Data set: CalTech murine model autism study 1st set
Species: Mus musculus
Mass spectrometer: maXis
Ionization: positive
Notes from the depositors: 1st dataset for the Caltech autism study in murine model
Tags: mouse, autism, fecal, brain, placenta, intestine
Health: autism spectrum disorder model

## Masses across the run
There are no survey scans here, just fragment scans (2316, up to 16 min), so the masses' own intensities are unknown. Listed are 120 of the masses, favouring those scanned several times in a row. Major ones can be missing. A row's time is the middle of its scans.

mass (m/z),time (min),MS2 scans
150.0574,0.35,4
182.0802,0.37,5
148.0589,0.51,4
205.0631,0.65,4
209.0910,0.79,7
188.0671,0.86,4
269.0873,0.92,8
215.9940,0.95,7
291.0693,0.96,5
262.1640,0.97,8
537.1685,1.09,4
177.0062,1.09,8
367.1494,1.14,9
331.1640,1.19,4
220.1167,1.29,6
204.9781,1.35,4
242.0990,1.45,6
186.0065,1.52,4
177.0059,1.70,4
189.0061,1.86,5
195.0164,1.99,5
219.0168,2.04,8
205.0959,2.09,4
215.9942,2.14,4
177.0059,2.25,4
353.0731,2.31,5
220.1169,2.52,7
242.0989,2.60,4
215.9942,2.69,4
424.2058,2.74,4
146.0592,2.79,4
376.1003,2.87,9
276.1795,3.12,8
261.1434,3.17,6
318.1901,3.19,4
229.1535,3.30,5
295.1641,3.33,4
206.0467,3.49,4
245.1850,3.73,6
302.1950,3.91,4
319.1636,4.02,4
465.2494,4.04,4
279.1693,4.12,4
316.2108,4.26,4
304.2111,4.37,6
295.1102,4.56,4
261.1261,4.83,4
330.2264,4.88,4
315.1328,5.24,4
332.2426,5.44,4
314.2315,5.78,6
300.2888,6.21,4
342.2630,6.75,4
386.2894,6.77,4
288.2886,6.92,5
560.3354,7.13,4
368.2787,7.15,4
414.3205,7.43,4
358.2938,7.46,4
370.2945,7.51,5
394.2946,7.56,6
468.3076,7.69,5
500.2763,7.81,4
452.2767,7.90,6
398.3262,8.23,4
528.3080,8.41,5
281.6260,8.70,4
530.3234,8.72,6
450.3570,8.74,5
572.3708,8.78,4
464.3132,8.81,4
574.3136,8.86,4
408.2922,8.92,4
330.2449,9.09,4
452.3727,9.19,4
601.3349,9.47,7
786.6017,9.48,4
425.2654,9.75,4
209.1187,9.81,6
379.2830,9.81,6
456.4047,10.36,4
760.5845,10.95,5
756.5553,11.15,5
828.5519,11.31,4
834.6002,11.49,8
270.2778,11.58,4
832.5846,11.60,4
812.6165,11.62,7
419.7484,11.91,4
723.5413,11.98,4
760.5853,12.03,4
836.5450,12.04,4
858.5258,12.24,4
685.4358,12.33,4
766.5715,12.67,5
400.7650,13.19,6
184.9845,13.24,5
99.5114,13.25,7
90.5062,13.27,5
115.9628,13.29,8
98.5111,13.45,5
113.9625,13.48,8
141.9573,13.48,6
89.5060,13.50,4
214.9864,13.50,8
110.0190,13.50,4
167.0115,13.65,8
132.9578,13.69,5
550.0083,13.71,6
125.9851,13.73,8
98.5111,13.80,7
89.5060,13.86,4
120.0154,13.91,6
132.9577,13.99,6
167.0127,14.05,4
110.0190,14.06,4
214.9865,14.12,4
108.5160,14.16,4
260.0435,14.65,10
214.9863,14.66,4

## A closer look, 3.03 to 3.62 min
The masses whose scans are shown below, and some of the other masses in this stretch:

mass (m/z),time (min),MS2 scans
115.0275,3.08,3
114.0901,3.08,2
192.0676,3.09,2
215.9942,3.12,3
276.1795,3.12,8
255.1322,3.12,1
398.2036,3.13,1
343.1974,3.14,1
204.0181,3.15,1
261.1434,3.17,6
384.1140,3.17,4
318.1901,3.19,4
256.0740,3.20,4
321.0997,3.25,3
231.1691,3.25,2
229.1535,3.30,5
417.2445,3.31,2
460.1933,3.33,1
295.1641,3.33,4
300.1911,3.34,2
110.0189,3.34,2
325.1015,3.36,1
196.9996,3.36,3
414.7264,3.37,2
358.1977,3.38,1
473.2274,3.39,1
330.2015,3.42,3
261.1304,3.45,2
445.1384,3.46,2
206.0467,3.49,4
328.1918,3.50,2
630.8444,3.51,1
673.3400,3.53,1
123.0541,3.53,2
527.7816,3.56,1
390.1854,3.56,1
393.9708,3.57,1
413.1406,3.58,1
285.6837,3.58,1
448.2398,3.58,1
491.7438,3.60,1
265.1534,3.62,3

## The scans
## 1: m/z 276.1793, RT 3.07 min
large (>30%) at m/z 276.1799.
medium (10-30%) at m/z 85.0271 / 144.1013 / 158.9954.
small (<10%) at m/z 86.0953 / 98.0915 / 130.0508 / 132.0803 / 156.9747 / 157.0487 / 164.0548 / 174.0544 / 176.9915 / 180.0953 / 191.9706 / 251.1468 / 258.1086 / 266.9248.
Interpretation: Lipid: CAR 6:0;O (C13H25NO5, [M+H]+). The places of the oxygens and of any double bond are not determined.
Peaks:
85.0271: C4H5O2+ (loss of C9H21NO3)
86.0953: C5H12N+ (loss of C8H14O5)
132.0803: C9H10N+
144.1013: C7H14NO2+ (loss of C6H12O3)
164.0548: C5H10NO5+ (loss of C8H16)
276.1799: C13H26NO5+ precursor

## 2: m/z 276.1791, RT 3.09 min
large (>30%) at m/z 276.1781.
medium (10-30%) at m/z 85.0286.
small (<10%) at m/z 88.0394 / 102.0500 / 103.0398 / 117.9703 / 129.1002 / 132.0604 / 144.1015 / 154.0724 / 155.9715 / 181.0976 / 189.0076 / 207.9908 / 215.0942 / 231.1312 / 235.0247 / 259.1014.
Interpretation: CAR 6:0;O, C13H25NO5, [M+H]+; acylcarnitine by its class-specific fragments.
Peaks:
85.0286: C4H5O2+ (loss of C9H21NO3)
88.0394: C3H6NO2+ (loss of C10H20O3)
144.1015: C7H14NO2+ (loss of C6H12O3)
276.1781: C13H26NO5+ precursor

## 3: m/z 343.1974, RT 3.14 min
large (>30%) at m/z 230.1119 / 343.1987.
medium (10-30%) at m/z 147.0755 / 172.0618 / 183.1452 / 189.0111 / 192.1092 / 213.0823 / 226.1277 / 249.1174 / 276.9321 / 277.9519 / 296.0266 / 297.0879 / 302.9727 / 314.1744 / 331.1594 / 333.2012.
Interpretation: Small ions: 147.0755 C5H11N2O3+.

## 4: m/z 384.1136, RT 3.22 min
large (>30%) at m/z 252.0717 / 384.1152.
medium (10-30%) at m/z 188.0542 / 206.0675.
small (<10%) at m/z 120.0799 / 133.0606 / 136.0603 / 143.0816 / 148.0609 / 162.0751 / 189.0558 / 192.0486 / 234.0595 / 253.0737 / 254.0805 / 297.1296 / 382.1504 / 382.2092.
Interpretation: [M+H]+, C14H17N5O8, O=C(O)CC(Nc1ncnc2c1ncn2C1OC(CO)C(O)C1O)C(=O)O, S-N6-succinyladenosine [level 2].
Peaks:
148.0609: C6H6N5+
162.0751: C6H12NO4+
188.0542: C7H10NO5+ (loss of C7H8N4O3)
192.0486: C6H10NO6+ (loss of C8H8N4O2)
206.0675: C10H10N2O3+•
252.0717: C9H10N5O4+ (loss of C5H8O4)
384.1152: C14H18N5O8+ precursor

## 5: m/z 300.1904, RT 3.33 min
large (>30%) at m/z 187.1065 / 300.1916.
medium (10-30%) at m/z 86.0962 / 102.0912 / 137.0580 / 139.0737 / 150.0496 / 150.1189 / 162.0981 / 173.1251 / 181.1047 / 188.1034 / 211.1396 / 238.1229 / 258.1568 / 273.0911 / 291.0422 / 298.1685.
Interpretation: Ion C14H26N3O4+, likely [M+H]+ of C14H25N3O4; structure open. (p = 0.79).
Peaks:
86.0962: C5H12N+
102.0912: C5H12NO+ (loss of C9H14N2O3)
137.0580: C8H9O2+ (loss of C6H17N3O2)
139.0737: C8H11O2+ (loss of C6H15N3O2)
150.0496: C3H8N3O4+ (loss of C11H18)
187.1065: C8H15N2O3+ (loss of C6H11NO)
300.1916: C14H26N3O4+ precursor
Ranked candidates for C14H25N3O4 [M+H]+:
Ile-Pro-Ala, CCC(C)C(N)C(=O)N1CCCC1C(=O)NC(C)C(=O)O (39%)
Leu-Pro-Ala, CC(C)CC(N)C(=O)N1CCCC1C(=O)NC(C)C(=O)O (19%)
none of these (42%)

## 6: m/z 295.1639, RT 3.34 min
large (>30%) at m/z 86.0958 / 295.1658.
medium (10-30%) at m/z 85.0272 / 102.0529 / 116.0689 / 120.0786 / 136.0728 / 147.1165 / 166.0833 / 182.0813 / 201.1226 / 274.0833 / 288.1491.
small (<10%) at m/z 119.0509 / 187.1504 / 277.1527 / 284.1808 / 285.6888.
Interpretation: Tentative formulas, best first: C15H23N2O4+ 0.61. The first would be C15H22N2O4 as [M+H]+. Under C15H23N2O4+: assigned ions: 277.1527 C15H21N2O3+, 201.1226 C9H17N2O3+, 147.1165 C11H15+, 116.0689 C5H10NO2+, 86.0958 C5H12N+, 85.0272 C4H5O2+. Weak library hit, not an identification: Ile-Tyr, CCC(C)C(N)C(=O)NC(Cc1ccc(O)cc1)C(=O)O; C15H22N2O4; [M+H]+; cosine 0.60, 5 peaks.

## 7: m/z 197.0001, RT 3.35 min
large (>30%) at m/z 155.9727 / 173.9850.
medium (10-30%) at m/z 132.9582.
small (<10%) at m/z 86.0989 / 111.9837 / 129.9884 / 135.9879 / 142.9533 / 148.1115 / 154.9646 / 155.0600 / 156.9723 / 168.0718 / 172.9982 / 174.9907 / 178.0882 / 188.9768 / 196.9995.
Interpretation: Reads as inorganic or metal-containing ion. (p = 0.80)

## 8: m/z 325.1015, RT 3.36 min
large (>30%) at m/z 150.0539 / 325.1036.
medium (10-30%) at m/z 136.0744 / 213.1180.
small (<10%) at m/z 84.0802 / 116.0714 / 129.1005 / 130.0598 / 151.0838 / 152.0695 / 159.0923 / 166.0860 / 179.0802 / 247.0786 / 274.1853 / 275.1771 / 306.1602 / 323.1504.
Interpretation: Small ions: 166.0860 C9H12NO2+, 84.0802 C5H10N+. Tentative formulas, best first: C14H17N2O7+ 0.18.

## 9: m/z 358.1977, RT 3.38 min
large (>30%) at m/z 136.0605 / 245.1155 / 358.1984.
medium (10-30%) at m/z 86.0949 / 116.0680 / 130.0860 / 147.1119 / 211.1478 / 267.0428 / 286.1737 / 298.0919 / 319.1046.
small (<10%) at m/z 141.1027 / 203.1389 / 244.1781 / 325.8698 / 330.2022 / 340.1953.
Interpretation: Small ions: 147.1119 C6H15N2O2+, 130.0860 C6H12NO2+, 86.0949 C5H12N+. Commonly read as 86.0949 (leucine or isoleucine immonium), though other structures fit.

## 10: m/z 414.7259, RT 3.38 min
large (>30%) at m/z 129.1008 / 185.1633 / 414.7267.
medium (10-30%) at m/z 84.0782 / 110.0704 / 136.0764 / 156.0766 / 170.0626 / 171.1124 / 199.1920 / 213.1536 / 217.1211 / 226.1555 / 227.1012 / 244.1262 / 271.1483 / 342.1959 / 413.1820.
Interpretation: Small ions: 110.0704 C5H8N3+. Commonly read as 110.0704 (histidine immonium), though other structures fit.

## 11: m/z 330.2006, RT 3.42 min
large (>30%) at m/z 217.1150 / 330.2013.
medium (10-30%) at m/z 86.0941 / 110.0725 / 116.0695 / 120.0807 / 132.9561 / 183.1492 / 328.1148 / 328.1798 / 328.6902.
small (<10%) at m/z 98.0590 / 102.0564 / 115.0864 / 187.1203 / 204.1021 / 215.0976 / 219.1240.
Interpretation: Tentative composition C15H28N3O5+. This scan alone may not settle the call.

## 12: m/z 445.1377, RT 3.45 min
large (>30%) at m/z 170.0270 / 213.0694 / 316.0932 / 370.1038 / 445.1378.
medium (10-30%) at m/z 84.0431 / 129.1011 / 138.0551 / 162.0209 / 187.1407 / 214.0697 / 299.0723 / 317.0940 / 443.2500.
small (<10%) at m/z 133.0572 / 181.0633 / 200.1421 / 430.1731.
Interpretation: Tentative composition C17H25N4O8S+. (p = 0.55). Likely class: Carboxylic acids and derivatives.
Peaks:
84.0431: C4H6NO+
129.1011: C6H13N2O+
162.0209: C5H8NO3S+
200.1421: C14H18N+
214.0697: C9H12NO5+
299.0723: C11H13N3O7+•
316.0932: C12H18N3O5S+ (loss of C5H7NO3)
370.1038: C15H20N3O6S+ (loss of C2H5NO2)
445.1378: C17H25N4O8S+ precursor
Ranked candidates for C17H24N4O8S [M+H]+:
NC(CCC(=O)NC(CSCCCN1C(=O)C=CC1=O)C(=O)NCC(=O)O)C(=O)O (in silico) (9%)
C=CCN1C(=O)CC(SCC(NC(=O)CCC(N)C(=O)O)C(=O)NCC(=O)O)C1=O (in silico) (3%)
none of these (88%)

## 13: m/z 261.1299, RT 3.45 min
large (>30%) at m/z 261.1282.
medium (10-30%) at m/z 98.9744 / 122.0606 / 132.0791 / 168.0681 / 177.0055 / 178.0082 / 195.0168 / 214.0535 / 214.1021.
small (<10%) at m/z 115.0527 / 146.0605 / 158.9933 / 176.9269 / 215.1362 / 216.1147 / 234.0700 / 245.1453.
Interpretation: Small ions: 132.0791 C9H10N+, 115.0527 C9H7+.

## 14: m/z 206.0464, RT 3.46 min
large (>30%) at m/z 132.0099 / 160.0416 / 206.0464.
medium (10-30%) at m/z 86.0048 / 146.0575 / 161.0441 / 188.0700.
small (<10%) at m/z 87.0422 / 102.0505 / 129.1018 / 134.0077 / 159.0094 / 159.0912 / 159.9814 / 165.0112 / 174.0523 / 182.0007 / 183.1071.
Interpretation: Ion C7H12NO4S+, likely [M+H]+ of C7H11NO4S; structure open. (p = 0.90). Likely class: Carboxylic acids and derivatives.
Peaks:
86.0048: C3H4NS+ (loss of C4H8O4)
132.0099: C4H6NO2S+ (loss of C3H6O2)
159.0094: C6H7O3S+ (loss of CH5NO)
160.0416: C6H10NO2S+ (loss of CH2O2)
206.0464: C7H12NO4S+ precursor
Ranked candidates for C7H11NO4S [M+H]+:
2-ethoxycarbonyl-1,3-thiazolidine-4-carboxylic acid, CCOC(=O)C1NC(C(=O)O)CS1 (18%)
CC(C(=O)O)C1NC(C(=O)O)CS1 (in silico) (9%)
none of these (73%)

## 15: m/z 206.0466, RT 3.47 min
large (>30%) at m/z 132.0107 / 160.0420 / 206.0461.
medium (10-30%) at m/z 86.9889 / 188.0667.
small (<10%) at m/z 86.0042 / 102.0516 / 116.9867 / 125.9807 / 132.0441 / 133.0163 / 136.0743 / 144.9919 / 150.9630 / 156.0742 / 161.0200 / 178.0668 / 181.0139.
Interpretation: Ion C7H12NO4S+, likely [M+H]+ of C7H11NO4S; structure open. (p = 0.91).
Peaks:
86.9889: C3H3OS+ (loss of C4H9NO3)
132.0107: C4H6NO2S+ (loss of C3H6O2)
160.0420: C6H10NO2S+ (loss of CH2O2)
206.0461: C7H12NO4S+ precursor
Ranked candidates for C7H11NO4S [M+H]+:
2-ethoxycarbonyl-1,3-thiazolidine-4-carboxylic acid, CCOC(=O)C1NC(C(=O)O)CS1 (18%)
CC(C(=O)O)C1NC(C(=O)O)CS1 (in silico) (9%)
none of these (73%)

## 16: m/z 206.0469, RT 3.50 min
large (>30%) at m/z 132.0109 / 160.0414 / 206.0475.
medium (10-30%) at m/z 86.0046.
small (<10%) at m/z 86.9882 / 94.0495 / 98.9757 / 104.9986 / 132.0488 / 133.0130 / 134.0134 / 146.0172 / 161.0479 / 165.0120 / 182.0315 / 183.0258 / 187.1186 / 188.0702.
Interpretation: Ion C7H12NO4S+, likely [M+H]+ of C7H11NO4S; structure open. (p = 0.94).
Peaks:
86.0046: C3H4NS+ (loss of C4H8O4)
132.0109: C4H6NO2S+ (loss of C3H6O2)
160.0414: C6H10NO2S+ (loss of CH2O2)
206.0475: C7H12NO4S+ precursor
Ranked candidates for C7H11NO4S [M+H]+:
2-ethoxycarbonyl-1,3-thiazolidine-4-carboxylic acid, CCOC(=O)C1NC(C(=O)O)CS1 (18%)
CC(C(=O)O)C1NC(C(=O)O)CS1 (in silico) (9%)
none of these (73%)

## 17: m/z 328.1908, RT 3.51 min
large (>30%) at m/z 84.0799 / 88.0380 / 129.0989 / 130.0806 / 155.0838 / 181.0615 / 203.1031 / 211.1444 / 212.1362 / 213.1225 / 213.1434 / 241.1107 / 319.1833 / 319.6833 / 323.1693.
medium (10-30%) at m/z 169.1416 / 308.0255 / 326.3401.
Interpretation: Small ions: 155.0838 C12H11+, 88.0380 C3H6NO2+, 84.0799 C5H10N+. Commonly read as 84.0799 (lysine or pipecolate immonium), though other structures fit.

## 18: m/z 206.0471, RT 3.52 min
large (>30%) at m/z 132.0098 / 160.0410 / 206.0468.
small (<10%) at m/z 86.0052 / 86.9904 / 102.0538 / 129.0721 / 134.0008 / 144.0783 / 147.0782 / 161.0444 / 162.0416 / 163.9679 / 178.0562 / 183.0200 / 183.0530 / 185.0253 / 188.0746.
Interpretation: Ion C7H12NO4S+, likely [M+H]+ of C7H11NO4S; structure open. (p = 0.94).
Peaks:
86.0052: C3H4NS+ (loss of C4H8O4)
102.0538: C4H8NO2+ (loss of C3H4O2S)
132.0098: C4H6NO2S+ (loss of C3H6O2)
160.0410: C6H10NO2S+ (loss of CH2O2)
206.0468: C7H12NO4S+ precursor
Ranked candidates for C7H11NO4S [M+H]+:
2-ethoxycarbonyl-1,3-thiazolidine-4-carboxylic acid, CCOC(=O)C1NC(C(=O)O)CS1 (18%)
CC(C(=O)O)C1NC(C(=O)O)CS1 (in silico) (9%)
none of these (73%)

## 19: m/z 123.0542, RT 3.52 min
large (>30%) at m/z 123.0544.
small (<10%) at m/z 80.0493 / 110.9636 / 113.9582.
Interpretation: Tentative composition C6H7N2O+. This scan alone may not settle the call.

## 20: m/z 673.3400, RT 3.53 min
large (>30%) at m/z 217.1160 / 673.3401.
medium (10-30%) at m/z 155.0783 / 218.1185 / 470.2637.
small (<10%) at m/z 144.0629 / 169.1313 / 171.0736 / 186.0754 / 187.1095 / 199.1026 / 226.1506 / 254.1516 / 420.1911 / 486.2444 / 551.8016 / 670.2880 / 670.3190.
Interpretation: Ion C29H49N6O12+, likely [M+H]+ of C29H48N6O12; structure open. (p = 0.85). Likely class: Polypeptides.
Peaks:
155.0783: C5H9N5O+•
199.1026: C4H15N4O5+
217.1160: C9H17N2O4+
226.1506: C6H20N5O4+
254.1516: C17H20NO+
420.1911: C12H30N5O11+
470.2637: C26H36N3O5+
673.3401: C29H49N6O12+ precursor
Ranked candidates for C29H48N6O12 [M+H]+:
CC(=O)NC1C(OC(C)C(NC(=O)C2CCCN2C(=O)C(NC(=O)C2CCCN2C(=O)CN)C(C)C)C(=O)O)OC(CO)C(O)C1O (in silico) (15%)
none of these (85%)

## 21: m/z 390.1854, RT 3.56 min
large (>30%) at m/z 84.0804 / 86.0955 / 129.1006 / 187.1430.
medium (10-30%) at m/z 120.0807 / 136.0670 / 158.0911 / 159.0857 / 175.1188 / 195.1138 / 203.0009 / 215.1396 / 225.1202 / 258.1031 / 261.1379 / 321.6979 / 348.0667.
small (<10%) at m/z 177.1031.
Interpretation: Small ions: 158.0911 C6H12N3O2+, 120.0807 C8H10N+, 86.0955 C5H12N+, 84.0804 C5H10N+. Commonly read as 120.0807 (phenylalanine immonium), 86.0955 (leucine or isoleucine immonium), 84.0804 (lysine or pipecolate immonium), though other structures fit.

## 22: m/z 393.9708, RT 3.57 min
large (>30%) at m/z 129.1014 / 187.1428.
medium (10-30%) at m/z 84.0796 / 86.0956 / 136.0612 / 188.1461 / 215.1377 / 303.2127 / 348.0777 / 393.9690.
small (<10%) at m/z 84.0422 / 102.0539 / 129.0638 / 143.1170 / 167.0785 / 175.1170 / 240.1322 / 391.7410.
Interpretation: Small ions: 102.0539 C4H8NO2+, 86.0956 C5H12N+, 84.0796 C5H10N+. Commonly read as 86.0956 (leucine or isoleucine immonium), 84.0796 (lysine or pipecolate immonium), though other structures fit.

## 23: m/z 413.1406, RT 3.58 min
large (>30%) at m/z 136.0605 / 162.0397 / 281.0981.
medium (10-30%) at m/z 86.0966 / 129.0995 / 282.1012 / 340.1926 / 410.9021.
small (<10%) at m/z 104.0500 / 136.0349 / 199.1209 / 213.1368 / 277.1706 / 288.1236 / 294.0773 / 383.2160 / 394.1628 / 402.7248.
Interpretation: [M+H]+ of C15H20N6O8; probably N6-Threonylcarbamoyladenosine, CC(O)C(NC(=O)Nc1ncnc2c1ncn2C1OC(CO)C(O)C1O)C(=O)O or a near isomer. (p = 0.86). Likely class: Purine nucleosides.
Peaks:
86.0966: C5H12N+
162.0397: C6H4N5O+
199.1209: C13H15N2+
281.0981: C10H13N6O4+ (loss of C5H8O4)
Ranked candidates for C15H20N6O8 [M+H]+:
N6-Threonylcarbamoyladenosine, CC(O)C(NC(=O)Nc1ncnc2c1ncn2C1OC(CO)C(O)C1O)C(=O)O (50%)
CC(O)C(NC(=O)N(c1ncnc2nc[nH]c12)C1OC(CO)C(O)C1O)C(=O)O (5%)
CC(O)C(NC(=O)Nc1ncnc2nc[nH]c12)C(=O)OC1OC(CO)C(O)C1O (3%)
none of these (42%)

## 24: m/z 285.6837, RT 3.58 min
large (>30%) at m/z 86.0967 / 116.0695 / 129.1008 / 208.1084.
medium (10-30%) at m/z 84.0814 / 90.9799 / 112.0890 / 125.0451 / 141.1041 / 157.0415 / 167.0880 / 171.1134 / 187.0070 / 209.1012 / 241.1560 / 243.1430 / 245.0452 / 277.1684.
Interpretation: Unknown.

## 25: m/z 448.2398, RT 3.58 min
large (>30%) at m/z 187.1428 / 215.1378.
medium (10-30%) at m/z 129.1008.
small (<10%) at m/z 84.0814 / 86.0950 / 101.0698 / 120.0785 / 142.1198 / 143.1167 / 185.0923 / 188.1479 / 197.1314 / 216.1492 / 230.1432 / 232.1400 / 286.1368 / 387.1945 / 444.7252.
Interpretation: Small ions: 101.0698 C4H9N2O+, 86.0950 C5H12N+.

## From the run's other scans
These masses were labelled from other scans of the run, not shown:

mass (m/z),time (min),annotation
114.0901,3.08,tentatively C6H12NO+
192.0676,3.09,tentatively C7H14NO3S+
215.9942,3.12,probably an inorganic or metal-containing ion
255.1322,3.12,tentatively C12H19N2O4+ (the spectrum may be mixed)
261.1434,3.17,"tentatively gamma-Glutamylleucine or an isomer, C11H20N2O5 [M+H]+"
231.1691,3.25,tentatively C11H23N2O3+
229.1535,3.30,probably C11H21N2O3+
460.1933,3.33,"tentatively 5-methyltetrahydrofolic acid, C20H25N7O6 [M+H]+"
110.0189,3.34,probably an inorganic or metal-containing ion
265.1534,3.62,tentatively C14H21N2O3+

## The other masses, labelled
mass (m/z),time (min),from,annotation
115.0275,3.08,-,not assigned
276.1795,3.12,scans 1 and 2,"CAR 6:0;O, C13H25NO5 [M+H]+"
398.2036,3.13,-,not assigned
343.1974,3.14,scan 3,not assigned
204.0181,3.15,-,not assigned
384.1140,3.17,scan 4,"putatively S-N6-succinyladenosine, C14H17N5O8 [M+H]+"
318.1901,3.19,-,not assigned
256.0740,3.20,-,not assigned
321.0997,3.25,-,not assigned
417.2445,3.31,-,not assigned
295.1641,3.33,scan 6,not assigned
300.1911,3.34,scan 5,probably C14H25N3O4 [M+H]+
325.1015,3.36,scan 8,not assigned
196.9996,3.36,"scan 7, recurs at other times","probably an inorganic or metal-containing ion (perhaps background, or a peak's tail)"
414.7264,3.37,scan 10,not assigned
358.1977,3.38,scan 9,not assigned
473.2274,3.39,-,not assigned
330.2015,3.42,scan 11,tentatively C15H28N3O5+
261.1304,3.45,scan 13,not assigned
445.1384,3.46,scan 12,tentatively C17H25N4O8S+
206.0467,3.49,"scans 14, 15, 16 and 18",probably C7H11NO4S [M+H]+
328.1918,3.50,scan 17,not assigned
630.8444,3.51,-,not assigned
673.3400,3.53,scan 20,probably C29H48N6O12 [M+H]+
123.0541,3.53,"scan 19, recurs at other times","tentatively C6H7N2O+ (perhaps background, or a peak's tail)"
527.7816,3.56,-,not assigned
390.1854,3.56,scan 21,not assigned
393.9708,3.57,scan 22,not assigned
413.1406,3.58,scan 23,"likely N6-Threonylcarbamoyladenosine or an isomer, C15H20N6O8 [M+H]+"
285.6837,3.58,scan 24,not assigned
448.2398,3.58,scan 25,not assigned
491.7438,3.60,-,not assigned